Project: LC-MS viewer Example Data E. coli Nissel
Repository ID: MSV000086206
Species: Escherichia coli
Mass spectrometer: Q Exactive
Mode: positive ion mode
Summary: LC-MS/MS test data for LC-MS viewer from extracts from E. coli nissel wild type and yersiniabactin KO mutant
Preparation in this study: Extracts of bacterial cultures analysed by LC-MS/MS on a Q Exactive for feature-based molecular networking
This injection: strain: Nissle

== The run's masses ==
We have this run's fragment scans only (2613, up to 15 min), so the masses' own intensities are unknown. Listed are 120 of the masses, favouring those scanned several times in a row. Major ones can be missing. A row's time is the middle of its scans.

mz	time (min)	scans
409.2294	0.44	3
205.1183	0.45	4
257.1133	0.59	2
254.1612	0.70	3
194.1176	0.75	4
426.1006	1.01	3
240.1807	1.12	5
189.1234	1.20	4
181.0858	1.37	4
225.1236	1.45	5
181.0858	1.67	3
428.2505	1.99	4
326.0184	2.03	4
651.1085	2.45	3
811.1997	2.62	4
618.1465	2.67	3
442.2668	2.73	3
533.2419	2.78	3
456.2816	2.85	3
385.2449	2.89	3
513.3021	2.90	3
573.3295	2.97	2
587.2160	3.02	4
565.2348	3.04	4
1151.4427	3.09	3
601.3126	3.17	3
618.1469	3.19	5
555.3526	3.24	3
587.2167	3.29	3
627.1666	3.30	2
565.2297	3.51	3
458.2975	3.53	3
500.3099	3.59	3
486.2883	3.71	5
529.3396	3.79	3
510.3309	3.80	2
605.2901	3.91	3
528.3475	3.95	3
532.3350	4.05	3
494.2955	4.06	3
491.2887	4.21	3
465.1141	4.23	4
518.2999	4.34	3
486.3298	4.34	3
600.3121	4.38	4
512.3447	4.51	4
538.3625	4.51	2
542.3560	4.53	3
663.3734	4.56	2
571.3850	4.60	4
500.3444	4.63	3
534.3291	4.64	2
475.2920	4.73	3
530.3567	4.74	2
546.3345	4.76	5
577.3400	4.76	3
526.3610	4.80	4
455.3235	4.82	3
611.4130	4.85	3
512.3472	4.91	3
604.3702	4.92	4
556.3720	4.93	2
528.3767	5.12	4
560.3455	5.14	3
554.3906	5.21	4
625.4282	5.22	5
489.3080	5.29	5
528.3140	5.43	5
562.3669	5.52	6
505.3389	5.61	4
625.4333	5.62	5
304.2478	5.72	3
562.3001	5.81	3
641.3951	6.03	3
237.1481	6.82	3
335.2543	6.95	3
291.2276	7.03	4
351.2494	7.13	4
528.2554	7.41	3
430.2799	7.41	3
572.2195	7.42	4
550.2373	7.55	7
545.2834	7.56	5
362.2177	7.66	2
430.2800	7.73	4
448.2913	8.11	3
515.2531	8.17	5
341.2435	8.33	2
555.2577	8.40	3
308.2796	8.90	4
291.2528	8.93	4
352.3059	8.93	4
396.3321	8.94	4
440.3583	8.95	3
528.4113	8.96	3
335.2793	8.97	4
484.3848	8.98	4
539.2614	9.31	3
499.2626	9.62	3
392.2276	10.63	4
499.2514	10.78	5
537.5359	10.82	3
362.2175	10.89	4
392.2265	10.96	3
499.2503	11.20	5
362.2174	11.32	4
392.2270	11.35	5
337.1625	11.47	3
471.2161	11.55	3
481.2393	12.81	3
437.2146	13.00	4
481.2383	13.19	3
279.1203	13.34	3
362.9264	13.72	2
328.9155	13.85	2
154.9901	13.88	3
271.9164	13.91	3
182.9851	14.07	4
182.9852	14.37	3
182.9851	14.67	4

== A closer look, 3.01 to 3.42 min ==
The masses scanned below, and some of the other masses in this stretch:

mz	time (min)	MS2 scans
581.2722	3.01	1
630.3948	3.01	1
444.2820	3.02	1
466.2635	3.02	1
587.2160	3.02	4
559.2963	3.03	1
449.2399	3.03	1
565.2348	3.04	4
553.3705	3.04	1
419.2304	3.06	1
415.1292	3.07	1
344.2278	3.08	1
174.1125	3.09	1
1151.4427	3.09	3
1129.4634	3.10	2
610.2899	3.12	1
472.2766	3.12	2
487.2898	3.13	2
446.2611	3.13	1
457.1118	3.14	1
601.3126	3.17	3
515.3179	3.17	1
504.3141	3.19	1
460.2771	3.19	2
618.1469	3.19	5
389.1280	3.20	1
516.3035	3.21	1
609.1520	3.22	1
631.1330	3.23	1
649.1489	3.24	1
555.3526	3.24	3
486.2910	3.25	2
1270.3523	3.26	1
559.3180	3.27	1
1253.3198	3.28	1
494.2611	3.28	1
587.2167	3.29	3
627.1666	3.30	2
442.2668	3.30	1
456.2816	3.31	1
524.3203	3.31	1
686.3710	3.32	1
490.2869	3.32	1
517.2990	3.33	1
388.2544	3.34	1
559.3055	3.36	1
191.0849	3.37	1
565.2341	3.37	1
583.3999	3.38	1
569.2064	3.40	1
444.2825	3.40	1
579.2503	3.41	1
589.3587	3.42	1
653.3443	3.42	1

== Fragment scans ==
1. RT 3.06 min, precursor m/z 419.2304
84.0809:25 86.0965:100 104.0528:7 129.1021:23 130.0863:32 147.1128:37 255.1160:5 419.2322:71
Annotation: Small ions: 147.1128 C6H15N2O2+, 130.0863 C6H12NO2+, 129.1021 C6H13N2O+, 86.0965 C5H12N+, 84.0809 C5H10N+. Possible markers: 86.0965 (leucine or isoleucine immonium), 84.0809 (lysine or pipecolate immonium).

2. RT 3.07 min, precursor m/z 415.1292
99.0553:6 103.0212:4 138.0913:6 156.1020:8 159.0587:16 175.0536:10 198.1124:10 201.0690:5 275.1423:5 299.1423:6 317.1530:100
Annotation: Losses from the precursor: H3PO4 to 317.1530. Small ions: 156.1020 C8H14NO2+, 138.0913 C8H12NO+, 99.0553 C4H7N2O+.

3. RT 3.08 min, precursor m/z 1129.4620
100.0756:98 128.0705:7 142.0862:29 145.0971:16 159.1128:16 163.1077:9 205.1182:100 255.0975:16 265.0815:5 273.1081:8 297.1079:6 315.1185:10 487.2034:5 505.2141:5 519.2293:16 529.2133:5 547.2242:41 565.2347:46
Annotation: The ion is C44H73N8O26+. (p = 0.99).
Peaks: 100.0756: C5H10NO+ | 128.0705: C6H10NO2+ | 142.0862: C7H12NO2+ | 145.0971: C6H13N2O2+ | 159.1128: C7H15N2O2+ | 163.1077: C6H15N2O3+ | 205.1182: C8H17N2O4+ | 255.0975: C11H15N2O5+ | 265.0815: C12H13N2O5+ | 273.1081: C11H17N2O6+ | 297.1079: C13H17N2O6+ | 315.1185: C13H19N2O7+

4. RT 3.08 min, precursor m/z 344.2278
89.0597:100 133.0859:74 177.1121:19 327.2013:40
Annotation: Best structure, with high confidence: heptaethylene glycol, OCCOCCOCCOCCOCCOCCOCCO (C14H30O8, [M+NH4]+). (p = 0.96).
Ranked candidates for C14H30O8 [M+NH4]+: 96% heptaethylene glycol, OCCOCCOCCOCCOCCOCCOCCO | 4% other
Peaks: 89.0597: C4H9O2+ (*CCOCCO) | 133.0859: C6H13O3+ (*CCOCCOCCO) | 177.1121: C8H17O4+ (*CCOCCOCCOCCO) | 327.2013: C14H31O8+

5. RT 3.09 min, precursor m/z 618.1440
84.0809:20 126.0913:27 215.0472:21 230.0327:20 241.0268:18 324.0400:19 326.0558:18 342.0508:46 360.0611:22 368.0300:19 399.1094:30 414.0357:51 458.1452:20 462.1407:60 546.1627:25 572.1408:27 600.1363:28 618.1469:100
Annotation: Small ions: 126.0913 C7H12NO+, 84.0809 C5H10N+. Possible markers: 84.0809 (lysine or pipecolate immonium).

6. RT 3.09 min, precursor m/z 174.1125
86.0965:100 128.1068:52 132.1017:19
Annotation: Tentatively N-acetyl-l-leucine, CC(=O)NC(CC(C)C)C(=O)O or a related isomer (C8H15NO3, [M+H]+). (p = 0.63). Likely class: Carboxylic acids and derivatives.
Peaks: 86.0965: C5H12N+ | 128.1068: C7H14NO+ | 132.1017: C6H14NO2+

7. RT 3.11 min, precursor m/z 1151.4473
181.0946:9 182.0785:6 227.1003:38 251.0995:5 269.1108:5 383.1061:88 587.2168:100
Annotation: The ion is C44H72N8NaO26+. This ion alone may not settle the call. (p = 0.97)

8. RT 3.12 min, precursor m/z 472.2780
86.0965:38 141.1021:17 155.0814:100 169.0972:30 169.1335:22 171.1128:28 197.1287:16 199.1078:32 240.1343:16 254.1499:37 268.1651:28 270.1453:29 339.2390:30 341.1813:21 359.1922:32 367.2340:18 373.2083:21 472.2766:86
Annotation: Likely formula C21H37N5O7 ([M+H]+, ion C21H38N5O7+). (p = 0.78). Likely class: Polypeptides.
Peaks: 86.0965: C5H12N+ | 141.1021: C7H13N2O+ | 155.0814: C7H11N2O2+ | 169.0972: C8H13N2O2+ | 169.1335: C9H17N2O+ | 171.1128: C8H15N2O2+ | 197.1287: C10H17N2O2+ | 199.1078: C9H15N2O3+ | 240.1343: C11H18N3O3+ | 254.1499: C12H20N3O3+ | 268.1651: C13H22N3O3+ | 270.1453: C12H20N3O4+ | 339.2390: C17H31N4O3+ | 341.1813: C15H25N4O5+ | 359.1922: C15H27N4O6+ | 367.2340: C18H31N4O4+ | 373.2083: C16H29N4O6+ | 472.2766: precursor

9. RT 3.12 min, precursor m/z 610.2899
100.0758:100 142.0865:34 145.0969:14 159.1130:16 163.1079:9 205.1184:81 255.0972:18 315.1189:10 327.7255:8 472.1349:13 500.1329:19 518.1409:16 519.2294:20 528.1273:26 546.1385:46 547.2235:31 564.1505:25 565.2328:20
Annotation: Losses from the precursor: C2H7N to 565.2328. Small ions: 163.1079 C6H15N2O3+, 159.1130 C7H15N2O2+, 145.0969 C6H13N2O2+, 142.0865 C7H12NO2+, 100.0758 C5H10NO+.

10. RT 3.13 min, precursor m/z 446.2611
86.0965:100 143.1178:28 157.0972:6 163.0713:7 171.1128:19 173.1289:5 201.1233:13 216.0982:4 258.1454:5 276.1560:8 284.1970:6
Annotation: Likely formula C19H35N5O7 ([M+H]+, ion C19H36N5O7+). (p = 0.98).
Peaks: 86.0965: C5H12N+ | 143.1178: C7H15N2O+ | 157.0972: C7H13N2O2+ | 163.0713: C5H11N2O4+ | 171.1128: C8H15N2O2+ | 173.1289: C8H17N2O2+ | 201.1233: C9H17N2O3+ | 216.0982: C8H14N3O4+ | 258.1454: C11H20N3O4+ | 276.1560: C11H22N3O5+ | 284.1970: C14H26N3O3+

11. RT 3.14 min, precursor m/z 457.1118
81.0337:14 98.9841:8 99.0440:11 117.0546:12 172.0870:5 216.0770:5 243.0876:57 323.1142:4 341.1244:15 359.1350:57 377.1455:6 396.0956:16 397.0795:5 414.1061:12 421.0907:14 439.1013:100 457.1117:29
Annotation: Neutral formula C17H21N4O9P ([M+H]+); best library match flavin mononucleotide, SMILES Cc1cc2nc3c(=O)[nH]c(=O)nc-3n(CC(O)C(O)C(O)COP(=O)(O)O)c2cc1C.
Peaks: 81.0337: C5H5O+ | 98.9841: H4O4P+ | 99.0440: C5H7O2+ | 117.0546: C5H9O3+ | 172.0870: C10H10N3+ | 216.0770: C11H10N3O2+ | 243.0876: C12H11N4O2+ (*n1c2nc(=O)[nH]c(=O)c-2nc2cc(C)c(C)cc21) | 359.1350: C17H19N4O5+ | 377.1455: C17H21N4O6+ | 396.0956: C16H19N3O7P+ | 414.1061: C16H21N3O8P+ | 421.0907: C17H18N4O7P+ | 439.1013: C17H20N4O8P+ | 457.1117: precursor

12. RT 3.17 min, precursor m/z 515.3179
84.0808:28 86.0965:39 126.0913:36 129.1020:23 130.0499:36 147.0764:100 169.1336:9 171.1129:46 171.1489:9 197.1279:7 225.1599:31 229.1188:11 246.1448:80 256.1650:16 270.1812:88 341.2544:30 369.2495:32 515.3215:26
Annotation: Small ions: 171.1489 C9H19N2O+, 171.1129 C8H15N2O2+, 169.1336 C9H17N2O+, 147.0764 C5H11N2O3+, 130.0499 C5H8NO3+, 129.1020 C6H13N2O+, 126.0913 C7H12NO+, 86.0965 C5H12N+, 84.0808 C5H10N+. Possible markers: 86.0965 (leucine or isoleucine immonium), 84.0808 (lysine or pipecolate immonium).

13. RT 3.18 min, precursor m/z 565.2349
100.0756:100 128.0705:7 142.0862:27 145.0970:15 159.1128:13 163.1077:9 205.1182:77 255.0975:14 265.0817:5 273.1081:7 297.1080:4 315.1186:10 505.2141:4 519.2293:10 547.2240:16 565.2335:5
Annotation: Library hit: Aerobactin; C22H36N4O13; [M+H]+; CC(=O)N(O)CCCCC(NC(=O)CC(O)(CC(=O)NC(CCCCN(O)C(C)=O)C(=O)O)C(=O)O)C(=O)O.
Peaks: 100.0756: C5H10NO+ | 128.0705: C6H10NO2+ | 142.0862: C7H12NO2+ | 145.0970: C6H13N2O2+ | 159.1128: C7H15N2O2+ | 163.1077: C6H15N2O3+ | 205.1182: C8H17N2O4+ (*NC(CCCCN(O)C(C)=O)C(=O)O) | 255.0975: C11H15N2O5+ | 265.0817: C12H13N2O5+ | 273.1081: C11H17N2O6+ | 297.1080: C13H17N2O6+ | 315.1186: C13H19N2O7+ | 505.2141: C20H33N4O11+ | 519.2293: C21H35N4O11+ | 547.2240: C22H35N4O12+ | 565.2335: precursor

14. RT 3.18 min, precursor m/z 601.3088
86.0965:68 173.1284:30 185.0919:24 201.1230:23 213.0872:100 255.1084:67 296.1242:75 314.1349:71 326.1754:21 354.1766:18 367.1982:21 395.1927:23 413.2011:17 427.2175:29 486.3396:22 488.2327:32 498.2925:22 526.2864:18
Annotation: Small ions: 173.1284 C8H17N2O2+, 86.0965 C5H12N+. Possible markers: 86.0965 (leucine or isoleucine immonium).

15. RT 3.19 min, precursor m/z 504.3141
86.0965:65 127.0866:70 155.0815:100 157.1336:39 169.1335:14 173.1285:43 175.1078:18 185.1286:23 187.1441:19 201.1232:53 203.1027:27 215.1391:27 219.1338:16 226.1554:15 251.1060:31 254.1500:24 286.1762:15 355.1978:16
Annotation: The ion is C21H42N7O7+. This ion alone may not settle the call. (p = 0.90).
Peaks: 86.0965: C5H12N+ | 127.0866: C6H11N2O+ | 155.0815: C7H11N2O2+ | 157.1336: C8H17N2O+ | 169.1335: C9H17N2O+ | 173.1285: C8H17N2O2+ | 175.1078: C7H15N2O3+ | 185.1286: C9H17N2O2+ | 187.1441: C9H19N2O2+ | 201.1232: C9H17N2O3+ | 203.1027: C8H15N2O4+ | 215.1391: C10H19N2O3+ | 219.1338: C9H19N2O4+ | 226.1554: C11H20N3O2+ | 254.1500: C12H20N3O3+ | 286.1762: C13H24N3O4+ | 355.1978: C16H27N4O5+

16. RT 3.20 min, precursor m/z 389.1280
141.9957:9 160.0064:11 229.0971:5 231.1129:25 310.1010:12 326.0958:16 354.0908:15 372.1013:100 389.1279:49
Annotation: The ion is C18H21N4O4S+. (p = 0.95).
Peaks: 141.9957: C5H4NO2S+ | 160.0064: C5H6NO3S+ | 231.1129: C13H15N2O2+ | 310.1010: C17H16N3OS+ | 326.0958: C17H16N3O2S+ | 354.0908: C18H16N3O3S+ | 372.1013: C18H18N3O4S+ | 389.1279: precursor

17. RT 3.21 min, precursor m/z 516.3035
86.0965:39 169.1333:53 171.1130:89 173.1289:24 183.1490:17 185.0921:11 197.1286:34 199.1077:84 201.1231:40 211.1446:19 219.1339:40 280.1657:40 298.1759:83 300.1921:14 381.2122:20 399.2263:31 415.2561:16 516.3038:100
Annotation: Likely formula C23H41N5O8 ([M+H]+, ion C23H42N5O8+). (p = 0.99).
Peaks: 86.0965: C5H12N+ | 169.1333: C9H17N2O+ | 171.1130: C8H15N2O2+ | 173.1289: C8H17N2O2+ | 183.1490: C10H19N2O+ | 185.0921: C8H13N2O3+ | 197.1286: C10H17N2O2+ | 199.1077: C9H15N2O3+ | 201.1231: C9H17N2O3+ | 211.1446: C11H19N2O2+ | 219.1339: C9H19N2O4+ | 280.1657: C14H22N3O3+ | 298.1759: C14H24N3O4+ | 300.1921: C14H26N3O4+ | 381.2122: C18H29N4O5+ | 415.2561: C19H35N4O6+ | 516.3038: precursor

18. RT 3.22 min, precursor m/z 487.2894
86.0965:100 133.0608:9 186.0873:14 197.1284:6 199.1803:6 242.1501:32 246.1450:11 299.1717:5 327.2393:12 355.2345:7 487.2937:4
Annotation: Likely formula C21H38N6O7 ([M+H]+, ion C21H39N6O7+). (p = 0.89).
Peaks: 86.0965: C5H12N+ | 133.0608: C4H9N2O3+ | 186.0873: C7H12N3O3+ | 197.1284: C10H17N2O2+ | 199.1803: C11H23N2O+ | 242.1501: C11H20N3O3+ | 246.1450: C10H20N3O4+ | 299.1717: C13H23N4O4+ | 327.2393: C16H31N4O3+ | 355.2345: C17H31N4O4+

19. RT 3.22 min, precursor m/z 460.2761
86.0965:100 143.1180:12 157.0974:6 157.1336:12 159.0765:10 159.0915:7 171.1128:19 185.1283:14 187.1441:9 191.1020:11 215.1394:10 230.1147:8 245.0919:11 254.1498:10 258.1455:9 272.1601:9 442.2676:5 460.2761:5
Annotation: Likely formula C20H37N5O7 ([M+H]+, ion C20H38N5O7+). A better scan would help confirm this. (p = 0.92).
Peaks: 86.0965: C5H12N+ | 143.1180: C7H15N2O+ | 157.0974: C7H13N2O2+ | 157.1336: C8H17N2O+ | 159.0765: C6H11N2O3+ | 159.0915: C10H11N2+ | 171.1128: C8H15N2O2+ | 185.1283: C9H17N2O2+ | 187.1441: C9H19N2O2+ | 191.1020: C7H15N2O4+ | 215.1394: C10H19N2O3+ | 245.0919: C13H13N2O3+ | 254.1498: C12H20N3O3+ | 258.1455: C11H20N3O4+ | 272.1601: C12H22N3O4+ | 460.2761: precursor

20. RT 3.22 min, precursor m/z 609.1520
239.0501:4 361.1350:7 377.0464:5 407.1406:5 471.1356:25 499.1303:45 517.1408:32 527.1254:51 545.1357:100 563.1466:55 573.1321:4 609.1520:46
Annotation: Losses from the precursor: CH2O2 to 563.1466, CH2O2 + H2O to 545.1357. Ranked ion formulas (unconfirmed): C21H29N4O17+ 0.20.

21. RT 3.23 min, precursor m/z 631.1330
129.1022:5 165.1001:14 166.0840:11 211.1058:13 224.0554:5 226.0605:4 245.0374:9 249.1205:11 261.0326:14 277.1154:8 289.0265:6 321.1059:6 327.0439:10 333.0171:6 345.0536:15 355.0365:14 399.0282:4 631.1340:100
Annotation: Level 4: C28H19FN8O9 | [M+H]+.
Peaks: 224.0554: C10H10NO5+ | 226.0605: C12H8N3O2+ | 631.1340: precursor

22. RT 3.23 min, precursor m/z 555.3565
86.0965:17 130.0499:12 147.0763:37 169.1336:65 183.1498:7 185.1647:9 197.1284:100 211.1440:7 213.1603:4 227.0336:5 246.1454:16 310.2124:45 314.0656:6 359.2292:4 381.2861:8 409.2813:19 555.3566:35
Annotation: Small ions: 169.1336 C9H17N2O+, 147.0763 C5H11N2O3+, 130.0499 C5H8NO3+, 86.0965 C5H12N+. Possible markers: 86.0965 (leucine or isoleucine immonium).

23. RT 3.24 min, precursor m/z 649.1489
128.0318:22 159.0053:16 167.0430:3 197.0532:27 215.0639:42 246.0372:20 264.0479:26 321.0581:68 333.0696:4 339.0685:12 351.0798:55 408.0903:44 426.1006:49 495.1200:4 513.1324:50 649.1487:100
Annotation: Likely formula C26H30N2O16 ([M+Na]+, ion C26H30N2NaO16+). (p = 0.98).
Ranked candidates for C26H30N2O16 [M+Na]+: 10% O=C(NC(COC(=O)C(CO)NC(=O)c1cc(C2OC(CO)C(O)C(O)C2O)cc(O)c1O)C(=O)O)c1cccc(O)c1O | 7% O=C(NC(COC(=O)C(CO)NC(=O)c1cccc(O)c1O)C(=O)O)c1cc(C2OC(CO)C(O)C(O)C2O)cc(O)c1O | 83% other
Peaks: 128.0318: C3H7NNaO3+ | 159.0053: C7H4NaO3+ | 167.0430: C5H8N2NaO3+ | 197.0532: C6H10N2NaO4+ | 215.0639: C6H12N2NaO5+ | 246.0372: C10H9NNaO5+ | 264.0479: C10H11NNaO6+ | 321.0581: C13H14NaO8+ | 333.0696: C13H14N2NaO7+ | 339.0685: C13H16NaO9+ | 351.0798: C13H16N2NaO8+ | 408.0903: C16H19NNaO10+ | 426.1006: C16H21NNaO11+ | 513.1324: C19H26N2NaO13+ | 649.1487: precursor

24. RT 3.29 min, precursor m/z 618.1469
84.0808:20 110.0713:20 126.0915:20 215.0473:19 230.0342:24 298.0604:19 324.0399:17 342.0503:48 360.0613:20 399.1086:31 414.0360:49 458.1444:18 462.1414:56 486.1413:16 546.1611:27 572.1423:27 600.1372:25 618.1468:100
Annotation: Losses from the precursor: H2O to 600.1372, CH2O2 to 572.1423. Small ions: 126.0915 C7H12NO+, 110.0713 C5H8N3+, 84.0808 C5H10N+. Possible markers: 110.0713 (histidine immonium), 84.0808 (lysine or pipecolate immonium). Ranked ion formulas (unconfirmed): C20H34N3O15P2+ 0.13.

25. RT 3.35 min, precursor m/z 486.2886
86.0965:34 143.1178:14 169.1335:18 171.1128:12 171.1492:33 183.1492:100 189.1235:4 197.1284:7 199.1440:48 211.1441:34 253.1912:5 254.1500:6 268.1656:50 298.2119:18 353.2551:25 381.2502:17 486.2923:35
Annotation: Small ions: 171.1492 C9H19N2O+, 171.1128 C8H15N2O2+, 169.1335 C9H17N2O+, 143.1178 C7H15N2O+, 86.0965 C5H12N+. Possible markers: 86.0965 (leucine or isoleucine immonium).

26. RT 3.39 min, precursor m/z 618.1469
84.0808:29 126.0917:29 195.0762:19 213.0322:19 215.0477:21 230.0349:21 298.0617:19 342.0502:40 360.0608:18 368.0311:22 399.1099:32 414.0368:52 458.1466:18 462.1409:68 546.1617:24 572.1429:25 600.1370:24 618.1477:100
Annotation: Losses from the precursor: H2O to 600.1370. Small ions: 126.0917 C7H12NO+, 84.0808 C5H10N+. Possible markers: 84.0808 (lysine or pipecolate immonium).

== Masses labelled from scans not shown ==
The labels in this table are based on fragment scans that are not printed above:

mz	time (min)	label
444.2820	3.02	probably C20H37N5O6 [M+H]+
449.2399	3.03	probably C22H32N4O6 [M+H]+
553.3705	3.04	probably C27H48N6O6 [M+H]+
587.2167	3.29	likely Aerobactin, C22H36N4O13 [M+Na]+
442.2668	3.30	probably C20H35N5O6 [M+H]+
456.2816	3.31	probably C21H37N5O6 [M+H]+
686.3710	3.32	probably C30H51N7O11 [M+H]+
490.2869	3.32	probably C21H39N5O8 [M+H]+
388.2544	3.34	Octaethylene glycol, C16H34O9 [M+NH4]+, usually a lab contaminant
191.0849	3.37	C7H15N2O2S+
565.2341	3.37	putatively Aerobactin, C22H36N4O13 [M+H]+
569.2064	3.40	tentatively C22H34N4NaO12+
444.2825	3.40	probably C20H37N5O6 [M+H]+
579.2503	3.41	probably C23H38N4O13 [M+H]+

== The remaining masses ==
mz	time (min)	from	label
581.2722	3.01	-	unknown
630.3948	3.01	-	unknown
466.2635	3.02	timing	probably [M+Na]+ of the molecule that gives 444.2820 (C20H37N5O6)
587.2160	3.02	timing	probably [M+Na]+ of the molecule that gives 565.2348 (putatively Aerobactin)
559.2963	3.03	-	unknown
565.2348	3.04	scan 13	putatively Aerobactin, C22H36N4O13 [M+H]+
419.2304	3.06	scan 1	unknown
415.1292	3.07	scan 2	unknown
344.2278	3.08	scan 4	heptaethylene glycol, C14H30O8 [M+NH4]+, usually a lab contaminant
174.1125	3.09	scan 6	tentatively N-acetyl-l-leucine or an isomer, C8H15NO3 [M+H]+
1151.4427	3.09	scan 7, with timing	probably [2M+Na]+ of the molecule that gives 565.2348 (putatively Aerobactin)
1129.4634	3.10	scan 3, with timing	probably [2M+H]+ of the molecule that gives 565.2348 (putatively Aerobactin)
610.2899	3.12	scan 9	unknown
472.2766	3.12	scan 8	probably C21H37N5O7 [M+H]+
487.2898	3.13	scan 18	probably C21H38N6O7 [M+H]+
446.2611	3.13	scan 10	probably C19H35N5O7 [M+H]+
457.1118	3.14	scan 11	putatively flavin mononucleotide, C17H21N4O9P [M+H]+
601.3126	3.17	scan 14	unknown
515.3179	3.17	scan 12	unknown
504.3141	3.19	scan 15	probably C21H42N7O7+
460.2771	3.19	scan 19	probably C20H37N5O7 [M+H]+
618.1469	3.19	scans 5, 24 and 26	unknown
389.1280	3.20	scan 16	C18H21N4O4S+
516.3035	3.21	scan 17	probably C23H41N5O8 [M+H]+
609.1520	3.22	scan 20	unknown
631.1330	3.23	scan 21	probably C28H19FN8O9 [M+H]+
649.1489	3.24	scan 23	probably C26H30N2O16 [M+Na]+
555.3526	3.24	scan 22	unknown
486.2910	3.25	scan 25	unknown
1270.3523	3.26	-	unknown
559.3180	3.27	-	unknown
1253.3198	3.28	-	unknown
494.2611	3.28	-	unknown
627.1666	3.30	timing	probably [M+H]+ of the molecule that gives 649.1489 (C26H30N2O16)
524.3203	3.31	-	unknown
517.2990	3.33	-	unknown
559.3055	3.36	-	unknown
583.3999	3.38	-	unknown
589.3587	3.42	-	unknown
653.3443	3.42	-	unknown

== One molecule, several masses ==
- At 3.02 min, 2 masses probably come from one molecule, C20H37N5O6: 444.2820 [M+H]+ and 466.2635 [M+Na]+.
- At 3.04 min, 4 masses probably come from one molecule, putatively Aerobactin (C22H36N4O13): 565.2348 [M+H]+, 587.2160 [M+Na]+, 1129.4634 [2M+H]+ and 1151.4427 [2M+Na]+.
- At 3.24 min, 2 masses probably come from one molecule, C26H30N2O16: 649.1489 [M+Na]+ and 627.1666 [M+H]+.